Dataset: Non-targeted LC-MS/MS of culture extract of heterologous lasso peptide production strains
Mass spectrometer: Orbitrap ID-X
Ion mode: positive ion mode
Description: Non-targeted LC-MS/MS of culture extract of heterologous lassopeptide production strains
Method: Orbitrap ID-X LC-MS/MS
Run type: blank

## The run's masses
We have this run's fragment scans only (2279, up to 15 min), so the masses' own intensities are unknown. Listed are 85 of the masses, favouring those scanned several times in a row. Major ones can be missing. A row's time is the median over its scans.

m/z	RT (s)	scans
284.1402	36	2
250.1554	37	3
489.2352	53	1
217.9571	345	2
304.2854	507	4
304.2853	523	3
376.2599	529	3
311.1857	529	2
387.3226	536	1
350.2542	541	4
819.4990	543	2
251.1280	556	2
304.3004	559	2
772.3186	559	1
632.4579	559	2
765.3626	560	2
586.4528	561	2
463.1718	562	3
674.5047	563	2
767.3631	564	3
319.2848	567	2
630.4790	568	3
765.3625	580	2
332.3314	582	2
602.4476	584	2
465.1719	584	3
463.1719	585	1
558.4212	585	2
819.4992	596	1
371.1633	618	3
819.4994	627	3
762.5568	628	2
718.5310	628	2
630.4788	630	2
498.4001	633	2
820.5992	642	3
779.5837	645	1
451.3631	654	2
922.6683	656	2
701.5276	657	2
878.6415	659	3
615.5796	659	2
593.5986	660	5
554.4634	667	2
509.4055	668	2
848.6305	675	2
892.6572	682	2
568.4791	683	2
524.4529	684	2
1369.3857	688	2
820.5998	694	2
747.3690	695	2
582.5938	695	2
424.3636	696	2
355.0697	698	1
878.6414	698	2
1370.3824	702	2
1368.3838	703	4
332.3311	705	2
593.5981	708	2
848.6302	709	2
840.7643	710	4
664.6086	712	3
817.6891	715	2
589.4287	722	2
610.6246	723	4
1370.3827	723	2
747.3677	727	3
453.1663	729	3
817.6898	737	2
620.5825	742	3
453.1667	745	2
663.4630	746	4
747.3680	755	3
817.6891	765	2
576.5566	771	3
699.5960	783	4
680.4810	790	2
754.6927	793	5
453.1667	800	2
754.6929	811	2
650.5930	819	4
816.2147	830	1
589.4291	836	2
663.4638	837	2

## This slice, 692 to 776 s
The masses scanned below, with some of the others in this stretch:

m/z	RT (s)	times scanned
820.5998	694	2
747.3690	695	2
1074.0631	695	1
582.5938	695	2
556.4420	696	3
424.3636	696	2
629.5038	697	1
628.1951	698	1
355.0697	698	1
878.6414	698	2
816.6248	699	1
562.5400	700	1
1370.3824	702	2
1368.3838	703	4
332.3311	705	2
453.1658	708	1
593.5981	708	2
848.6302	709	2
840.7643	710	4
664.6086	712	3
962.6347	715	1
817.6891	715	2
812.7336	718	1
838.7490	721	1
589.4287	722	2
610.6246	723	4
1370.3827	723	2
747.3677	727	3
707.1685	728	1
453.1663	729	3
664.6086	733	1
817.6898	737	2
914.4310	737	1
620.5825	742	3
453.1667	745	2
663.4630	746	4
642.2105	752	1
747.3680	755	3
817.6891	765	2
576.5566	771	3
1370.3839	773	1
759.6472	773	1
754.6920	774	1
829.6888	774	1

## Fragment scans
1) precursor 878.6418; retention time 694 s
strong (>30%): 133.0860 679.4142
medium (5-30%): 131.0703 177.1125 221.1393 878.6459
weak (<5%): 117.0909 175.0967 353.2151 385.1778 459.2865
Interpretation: Best ion formula, uncertain: C43H92NO16+. Estimated probability 0.61.
Candidates for C43H88O16 [M+NH4]+, with the chance of each:
  0.32 CCCCCCCCCCCCCOCCOCCOCCOCCOCCOCCOCCOCCOCCOCCOCCOCCOCCOCCOCCO
  0.68 something else
Assigned peaks:
  m/z 117.0909 C6H13O2+
  m/z 131.0703 C6H11O3+
  m/z 175.0967 C8H15O4+
  m/z 878.6459 C43H92NO16+ precursor

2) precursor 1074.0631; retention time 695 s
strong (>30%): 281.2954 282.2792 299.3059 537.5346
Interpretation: Best ion formula, uncertain: C68H137N4O4+. Estimated probability 0.84.
Assigned peaks:
  m/z 281.2954 C18H37N2+
  m/z 282.2792 C18H36NO+
  m/z 299.3059 C18H39N2O+

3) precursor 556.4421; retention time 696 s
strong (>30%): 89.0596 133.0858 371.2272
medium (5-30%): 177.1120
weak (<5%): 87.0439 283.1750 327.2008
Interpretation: [M+NH4]+ of C28H58O9; probably Octaethylene glycol monododecyl ether, CCCCCCCCCCCCOCCOCCOCCOCCOCCOCCOCCOCCO or a near isomer. Estimated probability 0.75. Class: Organooxygen compounds.
Assigned peaks:
  m/z 87.0439 C4H7O2+
  m/z 89.0596 C4H9O2+
  m/z 327.2008 C14H31O8+
  m/z 371.2272 C16H35O9+

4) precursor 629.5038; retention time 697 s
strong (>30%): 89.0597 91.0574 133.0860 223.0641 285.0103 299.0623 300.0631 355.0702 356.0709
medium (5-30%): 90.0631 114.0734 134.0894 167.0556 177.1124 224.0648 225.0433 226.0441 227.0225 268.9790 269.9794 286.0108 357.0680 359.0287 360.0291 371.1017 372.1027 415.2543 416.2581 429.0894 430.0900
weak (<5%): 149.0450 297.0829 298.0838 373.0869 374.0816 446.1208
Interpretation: Ion formula C32H70NO10+; adduct and structure open. The selected precursor is its M+1 isotope peak.

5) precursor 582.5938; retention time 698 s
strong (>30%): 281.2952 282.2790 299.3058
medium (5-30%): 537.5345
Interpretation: Tentatively N-[2-(hexadecanoylamino)ethyl]octadecanamide, CCCCCCCCCCCCCCCCCC(=O)NCCNC(=O)CCCCCCCCCCCCCCC or a related isomer (C36H72N2O2, [M+NH4]+). Estimated probability 0.65.
Assigned peaks:
  m/z 281.2952 C18H37N2+
  m/z 282.2790 C18H36NO+
  m/z 299.3058 C18H39N2O+
  m/z 537.5345 C34H69N2O2+ (C2H7N lost)

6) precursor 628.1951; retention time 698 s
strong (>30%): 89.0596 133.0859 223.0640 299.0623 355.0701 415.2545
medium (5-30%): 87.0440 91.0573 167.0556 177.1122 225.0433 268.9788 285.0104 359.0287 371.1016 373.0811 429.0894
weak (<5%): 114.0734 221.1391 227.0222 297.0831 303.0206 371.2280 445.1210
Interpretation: Likely siloxane background ion. This scan alone may not settle the call. Estimated probability 0.93.

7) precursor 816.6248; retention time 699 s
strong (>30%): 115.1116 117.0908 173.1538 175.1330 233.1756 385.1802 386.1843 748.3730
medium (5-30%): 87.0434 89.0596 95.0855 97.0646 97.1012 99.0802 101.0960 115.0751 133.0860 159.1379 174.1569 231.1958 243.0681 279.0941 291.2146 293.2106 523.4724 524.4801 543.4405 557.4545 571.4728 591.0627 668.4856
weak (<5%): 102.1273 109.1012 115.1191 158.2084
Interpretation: Low-mass fragments fit 173.1538 C10H21O2+, 159.1379 C9H19O2+, 117.0908 C6H13O2+, 115.1116 C7H15O+, 115.0751 C6H11O2+, 101.0960 C6H13O+, 99.0802 C6H11O+, 97.1012 C7H13+, 97.0646 C6H9O+, 95.0855 C7H11+, 89.0596 C4H9O2+.

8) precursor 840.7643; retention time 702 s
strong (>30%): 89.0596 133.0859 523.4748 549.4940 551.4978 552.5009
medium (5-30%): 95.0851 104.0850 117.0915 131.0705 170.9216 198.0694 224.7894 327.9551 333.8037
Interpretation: Best ion formula, uncertain: C51H102NO7+. This scan alone may not settle the call.

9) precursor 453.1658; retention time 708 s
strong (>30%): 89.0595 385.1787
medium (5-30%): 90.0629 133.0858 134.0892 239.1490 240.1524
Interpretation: Low-mass fragments fit 89.0595 C4H9O2+.

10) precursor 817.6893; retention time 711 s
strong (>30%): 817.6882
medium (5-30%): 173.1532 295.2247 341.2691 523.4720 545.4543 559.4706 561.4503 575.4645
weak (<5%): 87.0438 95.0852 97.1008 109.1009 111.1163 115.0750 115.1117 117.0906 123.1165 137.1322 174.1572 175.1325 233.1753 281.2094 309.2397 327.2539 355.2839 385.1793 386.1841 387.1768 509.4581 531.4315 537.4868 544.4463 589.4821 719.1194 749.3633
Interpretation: Low-mass fragments fit 173.1532 C10H21O2+, 137.1322 C10H17+, 123.1165 C9H15+, 117.0906 C6H13O2+, 115.1117 C7H15O+, 115.0750 C6H11O2+, 111.1163 C8H15+, 109.1009 C8H13+, 97.1008 C7H13+, 95.0852 C7H11+, 87.0438 C4H7O2+.

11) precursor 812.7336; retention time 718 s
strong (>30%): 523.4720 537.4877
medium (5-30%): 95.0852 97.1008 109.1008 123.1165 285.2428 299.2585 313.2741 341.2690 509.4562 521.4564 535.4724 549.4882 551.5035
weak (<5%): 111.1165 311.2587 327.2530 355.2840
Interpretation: Best ion formula, uncertain: C49H98NO7+.
Assigned peaks:
  m/z 95.0852 C7H11+
  m/z 97.1008 C7H13+
  m/z 109.1008 C8H13+
  m/z 123.1165 C9H15+
  m/z 285.2428 C17H33O3+
  m/z 299.2585 C18H35O3+
  m/z 509.4562 C32H61O4+
  m/z 523.4720 C33H63O4+
  m/z 537.4877 C34H65O4+
  m/z 551.5035 C35H67O4+

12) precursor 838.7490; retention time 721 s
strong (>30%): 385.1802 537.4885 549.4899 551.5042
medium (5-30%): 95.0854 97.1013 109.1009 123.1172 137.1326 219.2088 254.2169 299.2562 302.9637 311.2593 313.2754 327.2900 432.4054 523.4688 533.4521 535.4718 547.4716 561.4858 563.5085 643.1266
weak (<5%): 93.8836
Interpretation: Low-mass fragments fit 137.1326 C10H17+, 109.1009 C8H13+, 97.1013 C7H13+, 95.0854 C7H11+.

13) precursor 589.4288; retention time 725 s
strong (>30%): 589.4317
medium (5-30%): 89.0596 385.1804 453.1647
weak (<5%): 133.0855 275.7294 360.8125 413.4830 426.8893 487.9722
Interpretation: Low-mass fragments fit 89.0596 C4H9O2+.

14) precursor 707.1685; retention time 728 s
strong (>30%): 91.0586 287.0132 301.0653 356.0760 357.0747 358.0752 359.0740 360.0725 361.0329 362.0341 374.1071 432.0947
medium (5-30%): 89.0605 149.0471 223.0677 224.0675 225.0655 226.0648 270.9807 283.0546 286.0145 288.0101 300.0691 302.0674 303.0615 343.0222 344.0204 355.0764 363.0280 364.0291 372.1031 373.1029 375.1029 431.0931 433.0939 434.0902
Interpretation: Not annotated.

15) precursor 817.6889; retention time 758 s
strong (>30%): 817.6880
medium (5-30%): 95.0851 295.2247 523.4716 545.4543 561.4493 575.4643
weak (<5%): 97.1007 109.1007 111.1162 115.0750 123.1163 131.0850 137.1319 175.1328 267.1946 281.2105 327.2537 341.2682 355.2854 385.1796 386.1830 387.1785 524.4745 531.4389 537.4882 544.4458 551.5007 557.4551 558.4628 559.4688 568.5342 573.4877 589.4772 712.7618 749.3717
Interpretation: Low-mass fragments fit 137.1319 C10H17+, 123.1163 C9H15+, 109.1007 C8H13+, 97.1007 C7H13+, 95.0851 C7H11+.

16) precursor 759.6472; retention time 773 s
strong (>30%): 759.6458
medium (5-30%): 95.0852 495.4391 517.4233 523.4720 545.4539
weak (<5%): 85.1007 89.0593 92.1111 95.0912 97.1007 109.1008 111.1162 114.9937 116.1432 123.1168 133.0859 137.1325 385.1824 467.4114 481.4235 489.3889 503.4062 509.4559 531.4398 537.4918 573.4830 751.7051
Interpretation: Best ion formula, uncertain: C46H88NaO6+.
Assigned peaks:
  m/z 85.1007 C6H13+
  m/z 95.0852 C7H11+
  m/z 97.1007 C7H13+
  m/z 109.1008 C8H13+
  m/z 111.1162 C8H15+
  m/z 123.1168 C9H15+
  m/z 137.1325 C10H17+
  m/z 481.4235 C30H57O4+
  m/z 495.4391 C31H59O4+
  m/z 503.4062 C30H56NaO4+
  m/z 509.4559 C32H61O4+
  m/z 523.4720 C33H63O4+
  m/z 545.4539 C33H62NaO4+
  m/z 573.4830 C35H66NaO4+
  m/z 759.6458 C46H88NaO6+ precursor

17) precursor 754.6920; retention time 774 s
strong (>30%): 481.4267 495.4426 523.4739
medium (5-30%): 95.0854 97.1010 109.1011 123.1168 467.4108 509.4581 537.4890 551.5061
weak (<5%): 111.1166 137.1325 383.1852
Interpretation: [M+NH4]+ of TG 43:0, C46H88O6 (rule-based lipid annotation).
Assigned peaks:
  m/z 95.0854 C7H11+
  m/z 97.1010 C7H13+
  m/z 109.1011 C8H13+
  m/z 123.1168 C9H15+

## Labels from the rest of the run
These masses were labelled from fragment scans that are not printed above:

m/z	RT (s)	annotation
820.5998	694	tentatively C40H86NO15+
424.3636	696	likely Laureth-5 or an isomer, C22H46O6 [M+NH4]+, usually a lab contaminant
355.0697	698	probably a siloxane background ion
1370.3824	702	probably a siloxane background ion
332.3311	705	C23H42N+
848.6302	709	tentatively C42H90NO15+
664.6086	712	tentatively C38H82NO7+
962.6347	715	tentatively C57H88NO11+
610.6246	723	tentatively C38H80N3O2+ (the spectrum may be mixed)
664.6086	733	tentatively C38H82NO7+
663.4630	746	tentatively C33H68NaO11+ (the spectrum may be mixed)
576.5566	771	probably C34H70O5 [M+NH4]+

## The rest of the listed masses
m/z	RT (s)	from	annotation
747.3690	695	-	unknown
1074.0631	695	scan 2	tentatively C68H137N4O4+
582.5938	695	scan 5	tentatively N-[2-(hexadecanoylamino)ethyl]octadecanamide or an isomer, C36H72N2O2 [M+NH4]+, usually a lab contaminant
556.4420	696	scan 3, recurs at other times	likely Octaethylene glycol monododecyl ether or an isomer, C28H58O9 [M+NH4]+, usually a lab contaminant (perhaps background, or a peak's tail)
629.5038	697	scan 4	perhaps an isotope peak of C32H70NO10+
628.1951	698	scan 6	probably a siloxane background ion
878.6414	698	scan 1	tentatively C43H92NO16+
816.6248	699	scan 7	unknown
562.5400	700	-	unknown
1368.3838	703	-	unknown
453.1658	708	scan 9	unknown
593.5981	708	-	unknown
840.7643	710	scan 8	tentatively C51H102NO7+
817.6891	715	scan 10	unknown
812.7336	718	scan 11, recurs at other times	tentatively C49H98NO7+ (perhaps background, or a peak's tail)
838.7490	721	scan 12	unknown
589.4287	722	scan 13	unknown
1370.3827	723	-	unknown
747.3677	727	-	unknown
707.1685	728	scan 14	unknown
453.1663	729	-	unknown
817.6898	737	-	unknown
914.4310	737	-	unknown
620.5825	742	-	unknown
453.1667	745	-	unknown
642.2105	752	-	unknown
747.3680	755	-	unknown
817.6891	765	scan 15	unknown
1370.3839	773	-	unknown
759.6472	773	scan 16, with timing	probably [M+Na]+ of the molecule that gives 754.6920 (TG 43:0)
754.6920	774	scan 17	TG 43:0, C46H88O6 [M+NH4]+
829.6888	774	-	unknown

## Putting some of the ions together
- At 774 s, 2 masses probably come from one molecule, TG 43:0 (C46H88O6): 754.6920 [M+NH4]+ and 759.6472 [M+Na]+.